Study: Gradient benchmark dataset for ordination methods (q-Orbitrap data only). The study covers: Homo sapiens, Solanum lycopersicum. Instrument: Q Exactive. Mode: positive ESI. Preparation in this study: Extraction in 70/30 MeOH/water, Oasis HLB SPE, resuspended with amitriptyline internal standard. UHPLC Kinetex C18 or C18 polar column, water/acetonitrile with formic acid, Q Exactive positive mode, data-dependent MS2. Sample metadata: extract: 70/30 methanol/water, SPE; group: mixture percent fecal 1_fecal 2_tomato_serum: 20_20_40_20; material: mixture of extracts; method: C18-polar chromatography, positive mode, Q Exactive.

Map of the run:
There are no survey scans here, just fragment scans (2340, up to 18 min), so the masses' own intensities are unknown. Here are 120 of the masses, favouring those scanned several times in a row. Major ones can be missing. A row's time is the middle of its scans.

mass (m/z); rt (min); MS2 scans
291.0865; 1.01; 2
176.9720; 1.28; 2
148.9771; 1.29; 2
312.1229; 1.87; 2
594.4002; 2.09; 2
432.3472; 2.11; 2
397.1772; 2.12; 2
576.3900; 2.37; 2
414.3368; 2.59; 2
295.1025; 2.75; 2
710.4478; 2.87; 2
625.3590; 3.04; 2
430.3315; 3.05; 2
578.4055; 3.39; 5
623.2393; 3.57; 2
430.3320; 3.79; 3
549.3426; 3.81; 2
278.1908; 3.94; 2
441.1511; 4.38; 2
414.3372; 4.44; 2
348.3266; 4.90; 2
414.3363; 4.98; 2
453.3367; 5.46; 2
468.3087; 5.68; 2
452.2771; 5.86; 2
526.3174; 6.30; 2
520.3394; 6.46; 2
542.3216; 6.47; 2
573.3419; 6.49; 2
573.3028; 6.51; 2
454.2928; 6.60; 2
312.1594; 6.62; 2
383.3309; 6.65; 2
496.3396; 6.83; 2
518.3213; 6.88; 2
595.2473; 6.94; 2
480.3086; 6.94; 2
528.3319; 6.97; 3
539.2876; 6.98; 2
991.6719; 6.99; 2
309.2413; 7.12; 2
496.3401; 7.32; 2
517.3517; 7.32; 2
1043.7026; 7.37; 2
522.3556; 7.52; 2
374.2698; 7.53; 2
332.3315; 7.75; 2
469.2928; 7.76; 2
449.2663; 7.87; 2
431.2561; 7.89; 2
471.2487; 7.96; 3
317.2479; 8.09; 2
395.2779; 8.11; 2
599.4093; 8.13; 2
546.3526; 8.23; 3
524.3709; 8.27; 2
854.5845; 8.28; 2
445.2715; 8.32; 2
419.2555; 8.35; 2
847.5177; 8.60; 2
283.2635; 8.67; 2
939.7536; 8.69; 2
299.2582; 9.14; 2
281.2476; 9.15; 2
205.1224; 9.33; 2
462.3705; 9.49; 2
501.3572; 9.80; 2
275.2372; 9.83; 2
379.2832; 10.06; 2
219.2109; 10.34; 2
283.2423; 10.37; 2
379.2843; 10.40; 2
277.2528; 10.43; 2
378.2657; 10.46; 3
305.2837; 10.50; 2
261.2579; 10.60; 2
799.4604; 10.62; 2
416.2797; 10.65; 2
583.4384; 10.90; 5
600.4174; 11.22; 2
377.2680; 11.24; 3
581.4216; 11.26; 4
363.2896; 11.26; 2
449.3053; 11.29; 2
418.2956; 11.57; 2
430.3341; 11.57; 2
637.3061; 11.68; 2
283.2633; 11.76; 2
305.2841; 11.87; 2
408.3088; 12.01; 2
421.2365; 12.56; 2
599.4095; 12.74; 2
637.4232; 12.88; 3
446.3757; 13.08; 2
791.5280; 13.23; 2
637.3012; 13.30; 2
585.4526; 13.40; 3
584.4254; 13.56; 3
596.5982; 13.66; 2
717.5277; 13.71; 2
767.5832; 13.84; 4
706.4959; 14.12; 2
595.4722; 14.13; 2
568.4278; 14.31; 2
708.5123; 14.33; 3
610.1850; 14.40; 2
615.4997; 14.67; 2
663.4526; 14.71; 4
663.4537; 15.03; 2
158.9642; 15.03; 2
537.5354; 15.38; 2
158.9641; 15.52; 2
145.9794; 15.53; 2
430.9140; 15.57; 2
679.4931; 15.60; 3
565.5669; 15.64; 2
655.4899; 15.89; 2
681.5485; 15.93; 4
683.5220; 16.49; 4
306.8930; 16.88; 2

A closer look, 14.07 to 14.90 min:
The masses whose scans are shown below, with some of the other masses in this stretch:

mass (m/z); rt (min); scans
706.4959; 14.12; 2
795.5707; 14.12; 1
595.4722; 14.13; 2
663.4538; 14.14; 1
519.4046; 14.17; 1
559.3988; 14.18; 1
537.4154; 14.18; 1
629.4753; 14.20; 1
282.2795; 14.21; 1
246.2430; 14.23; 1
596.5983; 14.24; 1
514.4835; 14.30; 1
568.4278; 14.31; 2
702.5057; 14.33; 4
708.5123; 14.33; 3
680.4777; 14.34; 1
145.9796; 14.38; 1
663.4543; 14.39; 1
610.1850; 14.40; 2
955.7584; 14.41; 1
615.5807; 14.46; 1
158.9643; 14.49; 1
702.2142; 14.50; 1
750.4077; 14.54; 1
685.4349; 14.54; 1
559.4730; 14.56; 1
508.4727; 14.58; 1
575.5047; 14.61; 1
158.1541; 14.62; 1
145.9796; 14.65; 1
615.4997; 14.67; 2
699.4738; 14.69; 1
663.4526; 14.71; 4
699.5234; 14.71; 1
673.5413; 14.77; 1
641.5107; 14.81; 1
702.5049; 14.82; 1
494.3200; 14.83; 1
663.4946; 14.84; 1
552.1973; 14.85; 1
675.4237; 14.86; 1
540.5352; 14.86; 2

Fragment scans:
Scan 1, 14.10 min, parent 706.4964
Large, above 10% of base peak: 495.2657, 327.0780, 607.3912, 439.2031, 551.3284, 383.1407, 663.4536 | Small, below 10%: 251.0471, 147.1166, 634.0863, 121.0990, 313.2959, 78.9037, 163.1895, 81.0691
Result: Small ions: 147.1166 C11H15+. Tentative formulas, best first: C44H69NO4P+ 0.22. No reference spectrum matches.

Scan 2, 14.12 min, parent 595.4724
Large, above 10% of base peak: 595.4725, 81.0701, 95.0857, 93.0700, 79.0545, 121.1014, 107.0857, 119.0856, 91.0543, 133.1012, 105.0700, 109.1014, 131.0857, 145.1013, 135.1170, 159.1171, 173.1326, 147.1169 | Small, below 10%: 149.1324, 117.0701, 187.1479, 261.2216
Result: The ion is C39H63O4+. Likely class: Glycerolipids.
Peak assignments: 79.0545: C6H7+; 81.0701: C6H9+; 91.0543: C7H7+; 93.0700: C7H9+; 95.0857: C7H11+; 105.0700: C8H9+; 107.0857: C8H11+; 109.1014: C8H13+; 117.0701: C9H9+; 119.0856: C9H11+; 131.0857: C10H11+; 133.1012: C10H13+; 145.1013: C11H13+; 147.1169: C11H15+; 149.1324: C11H17+; 159.1171: C12H15+; 173.1326: C13H17+; 187.1479: C14H19+; 261.2216: C18H29O+; 595.4725: C39H63O4+ precursor

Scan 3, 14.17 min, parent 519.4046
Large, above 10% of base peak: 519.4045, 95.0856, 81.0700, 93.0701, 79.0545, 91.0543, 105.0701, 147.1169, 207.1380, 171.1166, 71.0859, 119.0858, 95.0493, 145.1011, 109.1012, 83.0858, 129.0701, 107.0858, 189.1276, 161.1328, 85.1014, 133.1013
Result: Best ion formula, uncertain: C32H55O5+.
Peak assignments: 71.0859: C5H11+; 79.0545: C6H7+; 81.0700: C6H9+; 83.0858: C6H11+; 85.1014: C6H13+; 91.0543: C7H7+; 93.0701: C7H9+; 95.0493: C6H7O+; 95.0856: C7H11+; 105.0701: C8H9+; 107.0858: C8H11+; 109.1012: C8H13+; 119.0858: C9H11+; 129.0701: C10H9+; 133.1013: C10H13+; 145.1011: C11H13+; 147.1169: C11H15+; 161.1328: C12H17+; 171.1166: C13H15+; 189.1276: C13H17O+; 207.1380: C13H19O2+; 519.4045: C32H55O5+ precursor

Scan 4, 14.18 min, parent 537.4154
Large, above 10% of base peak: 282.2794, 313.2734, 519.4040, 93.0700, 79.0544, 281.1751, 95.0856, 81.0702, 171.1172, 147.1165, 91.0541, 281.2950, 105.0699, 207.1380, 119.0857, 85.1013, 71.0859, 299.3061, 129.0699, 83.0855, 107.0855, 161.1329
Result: Ion C32H57O6+, likely [M+H]+ of C32H56O6; structure open.
Peak assignments: 71.0859: C5H11+; 79.0544: C6H7+; 81.0702: C6H9+; 83.0855: C6H11+; 85.1013: C6H13+; 91.0541: C7H7+; 93.0700: C7H9+; 95.0856: C7H11+; 105.0699: C8H9+; 107.0855: C8H11+; 119.0857: C9H11+; 129.0699: C10H9+; 147.1165: C11H15+; 161.1329: C12H17+; 171.1172: C13H15+; 207.1380: C13H19O2+; 281.1751: C16H25O4+; 313.2734: C19H37O3+; 519.4040: C32H55O5+

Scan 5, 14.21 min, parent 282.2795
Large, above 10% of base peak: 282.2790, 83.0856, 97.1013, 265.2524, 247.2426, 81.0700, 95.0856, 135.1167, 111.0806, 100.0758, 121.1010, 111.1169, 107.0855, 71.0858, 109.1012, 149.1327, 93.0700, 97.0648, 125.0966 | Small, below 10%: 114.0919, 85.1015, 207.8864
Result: Level 3: C18H35NO | [M+H]+ | FA 18:1 amide or isomer. Class: fatty acid amide.
Peak assignments: 71.0858: C5H11+; 81.0700: C6H9+; 83.0856: C6H11+; 85.1015: C6H13+; 95.0856: C7H11+; 97.0648: C6H9O+; 97.1013: C7H13+; 100.0758: C5H10NO+; 107.0855: C8H11+; 109.1012: C8H13+; 111.0806: C7H11O+; 111.1169: C8H15+; 114.0919: C6H12NO+; 125.0966: C8H13O+; 149.1327: C11H17+; 247.2426: C18H31+; 265.2524: C18H33O+; 282.2790: C18H36NO+ precursor

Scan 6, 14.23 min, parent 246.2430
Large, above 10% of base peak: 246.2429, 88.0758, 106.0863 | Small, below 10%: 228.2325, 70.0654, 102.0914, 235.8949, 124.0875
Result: The ion is C14H32NO2+.
Peak assignments: 228.2325: C14H30NO+; 246.2429: C14H32NO2+ precursor

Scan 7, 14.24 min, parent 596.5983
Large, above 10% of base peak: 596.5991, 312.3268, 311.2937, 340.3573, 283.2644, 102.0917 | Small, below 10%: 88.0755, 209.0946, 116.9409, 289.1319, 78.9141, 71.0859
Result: The ion is C38H78NO3+. Likely class: Fatty Acyls.
Peak assignments: 71.0859: C5H11+; 311.2937: C20H39O2+; 312.3268: C20H42NO+; 340.3573: C22H46NO+; 596.5991: C38H78NO3+ precursor

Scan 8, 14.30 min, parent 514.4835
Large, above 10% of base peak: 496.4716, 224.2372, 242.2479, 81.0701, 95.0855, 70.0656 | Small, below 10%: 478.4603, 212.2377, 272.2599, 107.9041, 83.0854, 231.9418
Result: Ion C31H64NO4+, likely [M+H]+ of C31H63NO4; structure open. Likely class: Sphingolipids.
Peak assignments: 70.0656: C4H8N+; 81.0701: C6H9+; 83.0854: C6H11+; 95.0855: C7H11+; 212.2377: C14H30N+; 224.2372: C15H30N+; 242.2479: C15H32NO+; 478.4603: C31H60NO2+; 496.4716: C31H62NO3+

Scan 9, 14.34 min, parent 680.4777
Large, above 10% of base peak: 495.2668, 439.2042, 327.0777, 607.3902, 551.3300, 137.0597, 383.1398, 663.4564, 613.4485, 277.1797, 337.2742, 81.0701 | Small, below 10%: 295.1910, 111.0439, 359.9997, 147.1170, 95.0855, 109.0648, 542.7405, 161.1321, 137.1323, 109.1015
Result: Best ion formula, uncertain: C42H67NO4P+. This scan alone may not settle the call.
Chance of each structure for C42H63O4P [M+NH4]+: 0.20 Tris(2,4-di-tert-butylphenyl)phosphate, CC(C)(C)c1ccc(OP(=O)(Oc2ccc(C(C)(C)C)cc2C(C)(C)C)Oc2ccc(C(C)(C)C)cc2C(C)(C)C)c(C(C)(C)C)c1; 0.80 other
Peak assignments: 81.0701: C6H9+; 95.0855: C7H11+; 109.0648: C7H9O+; 109.1015: C8H13+; 137.1323: C10H17+; 147.1170: C11H15+; 161.1321: C12H17+; 327.0777: C18H16O4P+; 383.1398: C22H24O4P+; 439.2042: C26H32O4P+; 495.2668: C30H40O4P+; 551.3300: C34H48O4P+; 607.3902: C38H56O4P+

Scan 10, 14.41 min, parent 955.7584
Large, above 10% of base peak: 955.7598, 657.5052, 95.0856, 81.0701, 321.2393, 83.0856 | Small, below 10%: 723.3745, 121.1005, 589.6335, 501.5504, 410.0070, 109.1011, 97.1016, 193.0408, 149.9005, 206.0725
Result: Small ions: 109.1011 C8H13+, 97.1016 C7H13+, 95.0856 C7H11+, 83.0856 C6H11+, 81.0701 C6H9+. Formula: undetermined. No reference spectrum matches.

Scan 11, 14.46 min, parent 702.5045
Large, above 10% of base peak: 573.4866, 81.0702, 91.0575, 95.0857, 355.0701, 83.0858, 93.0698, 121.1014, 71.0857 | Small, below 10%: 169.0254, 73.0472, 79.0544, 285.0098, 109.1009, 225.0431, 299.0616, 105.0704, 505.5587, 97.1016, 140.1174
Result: Ion C38H73NO8P+, likely [M+NH4]+ of C38H69O8P; structure open.
Chance of each structure for C38H69O8P [M+NH4]+: 0.23 CCC=CCC=CCC=CCCCCCCCC(=O)OC(COC(=O)CCCCCCCCCCCCCCC)COP(=O)(O)OC; 0.04 CCCC=CCCCCCCCC(=O)OCC(COP(=O)(O)OC)OC(=O)CCCCCCCCCC=CCC=CCCCCCC; 0.04 CCCCC=CCCCCCCCC(=O)OCC(COP(=O)(O)OC)OC(=O)CCCCCCCCCC=CCC=CCCCCC; 0.69 other
Peak assignments: 71.0857: C5H11+; 79.0544: C6H7+; 81.0702: C6H9+; 83.0858: C6H11+; 93.0698: C7H9+; 95.0857: C7H11+; 97.1016: C7H13+; 105.0704: C8H9+; 109.1009: C8H13+; 169.0254: C4H10O5P+; 573.4866: C37H65O4+

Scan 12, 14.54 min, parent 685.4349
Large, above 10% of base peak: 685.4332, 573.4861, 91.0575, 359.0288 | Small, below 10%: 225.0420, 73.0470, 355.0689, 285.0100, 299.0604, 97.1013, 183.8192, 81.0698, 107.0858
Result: Best ion formula, uncertain: C42H63NaO4P+. This ion alone may not settle the call.

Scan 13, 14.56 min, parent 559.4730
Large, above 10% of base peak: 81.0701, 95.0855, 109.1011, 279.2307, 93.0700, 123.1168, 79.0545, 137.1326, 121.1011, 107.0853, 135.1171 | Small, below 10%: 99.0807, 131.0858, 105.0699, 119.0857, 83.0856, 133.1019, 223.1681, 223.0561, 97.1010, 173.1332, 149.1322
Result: Best ion formula, uncertain: C36H63O4+.
Peak assignments: 79.0545: C6H7+; 81.0701: C6H9+; 83.0856: C6H11+; 93.0700: C7H9+; 95.0855: C7H11+; 97.1010: C7H13+; 99.0807: C6H11O+; 105.0699: C8H9+; 107.0853: C8H11+; 109.1011: C8H13+; 119.0857: C9H11+; 123.1168: C9H15+; 131.0858: C10H11+; 133.1019: C10H13+; 137.1326: C10H17+; 149.1322: C11H17+; 173.1332: C13H17+

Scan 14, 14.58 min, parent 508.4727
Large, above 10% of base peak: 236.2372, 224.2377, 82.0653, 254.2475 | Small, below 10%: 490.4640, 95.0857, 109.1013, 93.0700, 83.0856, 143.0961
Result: Ion C32H62NO3+, likely [M+H]+ of C32H61NO3; structure open. Likely class: Sphingolipids.
Peak assignments: 82.0653: C5H8N+; 83.0856: C6H11+; 93.0700: C7H9+; 95.0857: C7H11+; 109.1013: C8H13+; 224.2377: C15H30N+; 236.2372: C16H30N+; 254.2475: C16H32NO+

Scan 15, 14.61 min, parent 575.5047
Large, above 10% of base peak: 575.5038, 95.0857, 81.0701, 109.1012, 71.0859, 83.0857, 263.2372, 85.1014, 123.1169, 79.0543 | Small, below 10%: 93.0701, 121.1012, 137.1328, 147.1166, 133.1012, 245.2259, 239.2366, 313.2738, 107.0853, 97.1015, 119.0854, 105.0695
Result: Best ion formula, uncertain: C37H67O4+. This scan alone may not settle the call.
Peak assignments: 71.0859: C5H11+; 79.0543: C6H7+; 81.0701: C6H9+; 83.0857: C6H11+; 85.1014: C6H13+; 93.0701: C7H9+; 95.0857: C7H11+; 97.1015: C7H13+; 105.0695: C8H9+; 107.0853: C8H11+; 109.1012: C8H13+; 119.0854: C9H11+; 123.1169: C9H15+; 133.1012: C10H13+; 137.1328: C10H17+; 147.1166: C11H15+; 239.2366: C16H31O+; 245.2259: C18H29+; 263.2372: C18H31O+; 313.2738: C19H37O3+; 575.5038: C37H67O4+ precursor

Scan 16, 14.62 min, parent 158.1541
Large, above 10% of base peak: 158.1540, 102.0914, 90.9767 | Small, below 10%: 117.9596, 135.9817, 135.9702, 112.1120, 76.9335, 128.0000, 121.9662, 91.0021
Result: Ion C9H20NO+, likely [M+H]+ of C9H19NO; structure open.
Peak assignments: 102.0914: C5H12NO+; 158.1540: C9H20NO+ precursor

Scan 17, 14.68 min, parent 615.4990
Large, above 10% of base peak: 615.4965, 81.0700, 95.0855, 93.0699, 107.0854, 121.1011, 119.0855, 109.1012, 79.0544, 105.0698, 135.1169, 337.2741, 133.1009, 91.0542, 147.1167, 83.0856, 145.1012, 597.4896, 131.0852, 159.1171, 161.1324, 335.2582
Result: The ion is C39H67O5+.
Peak assignments: 79.0544: C6H7+; 81.0700: C6H9+; 83.0856: C6H11+; 91.0542: C7H7+; 93.0699: C7H9+; 95.0855: C7H11+; 105.0698: C8H9+; 107.0854: C8H11+; 109.1012: C8H13+; 119.0855: C9H11+; 131.0852: C10H11+; 133.1009: C10H13+; 145.1012: C11H13+; 147.1167: C11H15+; 159.1171: C12H15+; 161.1324: C12H17+; 335.2582: C21H35O3+; 337.2741: C21H37O3+; 597.4896: C39H65O4+; 615.4965: C39H67O5+ precursor

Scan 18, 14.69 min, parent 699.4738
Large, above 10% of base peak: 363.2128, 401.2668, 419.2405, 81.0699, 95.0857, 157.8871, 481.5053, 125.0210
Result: Small ions: 95.0857 C7H11+, 81.0699 C6H9+. Formula: undetermined. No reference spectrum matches.

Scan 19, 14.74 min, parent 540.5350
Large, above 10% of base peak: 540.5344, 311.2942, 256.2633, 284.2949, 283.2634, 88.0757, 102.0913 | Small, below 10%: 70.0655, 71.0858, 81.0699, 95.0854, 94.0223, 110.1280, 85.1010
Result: The ion is C34H70NO3+.
Peak assignments: 70.0655: C4H8N+; 71.0858: C5H11+; 81.0699: C6H9+; 85.1010: C6H13+; 88.0757: C4H10NO+; 95.0854: C7H11+; 102.0913: C5H12NO+; 256.2633: C16H34NO+; 283.2634: C18H35O2+; 284.2949: C18H38NO+; 311.2942: C20H39O2+; 540.5344: C34H70NO3+ precursor

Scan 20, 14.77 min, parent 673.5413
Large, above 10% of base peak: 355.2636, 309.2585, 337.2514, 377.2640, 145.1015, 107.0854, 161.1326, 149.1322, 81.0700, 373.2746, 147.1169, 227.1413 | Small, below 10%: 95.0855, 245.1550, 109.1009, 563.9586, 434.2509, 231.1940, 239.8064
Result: Ion C42H73O6+, likely [M+H]+ of C42H72O6; structure open. Likely class: Steroids and steroid derivatives.
Chance of each structure for C42H72O6 [M+H]+: 0.09 CCCCCCC(O)CCCCCCCCCCC(=O)OC1CCC2(C)C(CCC3C2CC(=O)C2(C)C(C(C)CCC(=O)O)CCC32)C1 (in silico); 0.03 CCCCCCCCC=CCCCCCCCC(=O)OC1CCC2(C)C(C1)CC(O)C1C2CC(O)C2(C)C(C(C)CCC(=O)O)CCC12; 0.88 other
Peak assignments: 81.0700: C6H9+; 95.0855: C7H11+; 107.0854: C8H11+; 109.1009: C8H13+; 145.1015: C11H13+; 147.1169: C11H15+; 149.1322: C11H17+; 161.1326: C12H17+; 309.2585: C23H33+; 337.2514: C24H33O+; 355.2636: C24H35O2+; 373.2746: C24H37O3+

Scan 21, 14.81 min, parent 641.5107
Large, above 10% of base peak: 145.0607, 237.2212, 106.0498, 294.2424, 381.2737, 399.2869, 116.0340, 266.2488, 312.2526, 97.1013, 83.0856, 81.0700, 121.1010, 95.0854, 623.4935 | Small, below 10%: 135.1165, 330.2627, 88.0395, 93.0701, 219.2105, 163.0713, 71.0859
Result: Ion C36H69N2O7+, likely [M+H]+ of C36H68N2O7; structure open. Likely class: Carboxylic acids and derivatives.
Chance of each structure for C36H68N2O7 [M+H]+: 0.10 CC(C)CCCCCCCCCCCC(=O)OC(CCCCCCCCCCC(C)C)CC(=O)NCC(=O)NC(CO)C(=O)O; 0.08 Topostin D (D640), CCCCCCCCCCCCCC(CC(=O)NCC(=O)NC(CO)C(=O)O)OC(=O)CCCCCCCCCCCC(C)C; 0.82 other
Peak assignments: 71.0859: C5H11+; 81.0700: C6H9+; 83.0856: C6H11+; 88.0395: C3H6NO2+; 93.0701: C7H9+; 95.0854: C7H11+; 97.1013: C7H13+; 106.0498: C3H8NO3+; 116.0340: C4H6NO3+; 145.0607: C5H9N2O3+; 163.0713: C5H11N2O4+; 219.2105: C16H27+; 237.2212: C16H29O+; 266.2488: C17H32NO+; 294.2424: C18H32NO2+; 312.2526: C18H34NO3+; 381.2737: C21H37N2O4+

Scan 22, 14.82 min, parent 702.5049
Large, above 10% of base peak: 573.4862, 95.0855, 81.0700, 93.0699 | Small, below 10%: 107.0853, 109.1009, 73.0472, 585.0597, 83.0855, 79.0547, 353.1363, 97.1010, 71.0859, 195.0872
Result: The ion is C38H73NO8P+. Likely class: Glycerophospholipids.
Peak assignments: 71.0859: C5H11+; 79.0547: C6H7+; 81.0700: C6H9+; 83.0855: C6H11+; 93.0699: C7H9+; 95.0855: C7H11+; 97.1010: C7H13+; 107.0853: C8H11+; 109.1009: C8H13+; 353.1363: C14H26O8P+; 573.4862: C37H65O4+

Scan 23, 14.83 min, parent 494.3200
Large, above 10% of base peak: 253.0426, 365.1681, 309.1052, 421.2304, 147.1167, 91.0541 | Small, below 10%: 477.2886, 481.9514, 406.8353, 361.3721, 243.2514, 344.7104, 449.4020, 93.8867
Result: Small ions: 147.1167 C11H15+, 91.0541 C7H7+. Tentative formulas, best first: C30H44N3OS+ 0.16. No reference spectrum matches.

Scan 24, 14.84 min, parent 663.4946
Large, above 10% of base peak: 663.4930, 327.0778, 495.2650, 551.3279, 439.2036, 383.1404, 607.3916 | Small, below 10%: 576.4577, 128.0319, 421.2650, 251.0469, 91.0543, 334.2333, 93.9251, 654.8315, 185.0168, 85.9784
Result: Comes out with scan 21, and together they fit one molecule, C36H68N2O7, as [M+H]+ there and [M+Na]+ here. That would make the ion C36H68N2NaO7+.

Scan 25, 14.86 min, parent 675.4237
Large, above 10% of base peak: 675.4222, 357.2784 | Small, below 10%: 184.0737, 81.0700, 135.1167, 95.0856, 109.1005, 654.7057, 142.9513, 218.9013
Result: Small ions: 95.0856 C7H11+, 81.0700 C6H9+. Formula: undetermined. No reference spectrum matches.

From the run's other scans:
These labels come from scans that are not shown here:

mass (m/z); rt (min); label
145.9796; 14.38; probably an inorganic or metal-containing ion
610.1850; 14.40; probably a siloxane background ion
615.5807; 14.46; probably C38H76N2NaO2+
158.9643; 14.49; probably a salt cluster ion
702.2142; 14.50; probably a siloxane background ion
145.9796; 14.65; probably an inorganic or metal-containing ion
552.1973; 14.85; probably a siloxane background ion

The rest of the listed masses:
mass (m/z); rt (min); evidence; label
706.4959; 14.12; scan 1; unknown
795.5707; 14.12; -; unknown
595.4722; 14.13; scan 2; C39H63O4+
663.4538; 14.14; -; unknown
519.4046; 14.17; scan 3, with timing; probably [M+H-H2O]+ of the molecule that gives 537.4154 (C32H56O6)
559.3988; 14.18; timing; probably [M+Na]+ of the molecule that gives 537.4154 (C32H56O6)
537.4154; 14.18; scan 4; probably C32H56O6 [M+H]+
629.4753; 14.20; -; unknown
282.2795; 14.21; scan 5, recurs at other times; tentatively FA 18:1 amide or an isomer, C18H35NO [M+H]+, usually a lab contaminant (perhaps background, or a peak's tail)
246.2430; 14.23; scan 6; C14H32NO2+
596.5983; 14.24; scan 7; C38H78NO3+
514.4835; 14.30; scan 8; probably C31H63NO4 [M+H]+
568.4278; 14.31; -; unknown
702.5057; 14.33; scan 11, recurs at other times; probably C38H69O8P [M+NH4]+ (perhaps background, or a peak's tail)
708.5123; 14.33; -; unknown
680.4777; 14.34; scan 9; tentatively C42H67NO4P+
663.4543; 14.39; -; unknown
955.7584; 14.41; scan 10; unknown
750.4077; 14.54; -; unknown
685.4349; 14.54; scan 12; tentatively C42H63NaO4P+
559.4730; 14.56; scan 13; tentatively C36H63O4+
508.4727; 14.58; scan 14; probably C32H61NO3 [M+H]+
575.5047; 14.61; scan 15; tentatively C37H67O4+
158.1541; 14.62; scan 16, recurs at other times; probably C9H19NO [M+H]+ (perhaps background, or a peak's tail)
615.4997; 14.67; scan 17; C39H67O5+
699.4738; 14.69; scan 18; unknown
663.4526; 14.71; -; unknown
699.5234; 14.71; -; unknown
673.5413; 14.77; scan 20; probably C42H72O6 [M+H]+
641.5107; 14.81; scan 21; probably C36H68N2O7 [M+H]+
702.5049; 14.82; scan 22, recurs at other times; C38H73NO8P+ (perhaps background, or a peak's tail)
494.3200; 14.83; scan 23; unknown
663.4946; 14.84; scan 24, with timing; probably [M+Na]+ of the molecule that gives 641.5107 (C36H68N2O7)
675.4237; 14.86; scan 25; unknown
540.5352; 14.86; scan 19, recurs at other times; C34H70NO3+ (perhaps background, or a peak's tail)

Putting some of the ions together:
- At 14.18 min, 3 masses probably come from one molecule, C32H56O6: 537.4154 [M+H]+, 559.3988 [M+Na]+ and 519.4046 [M+H-H2O]+.
- At 14.81 min, 2 masses probably come from one molecule, C36H68N2O7: 641.5107 [M+H]+ and 663.4946 [M+Na]+.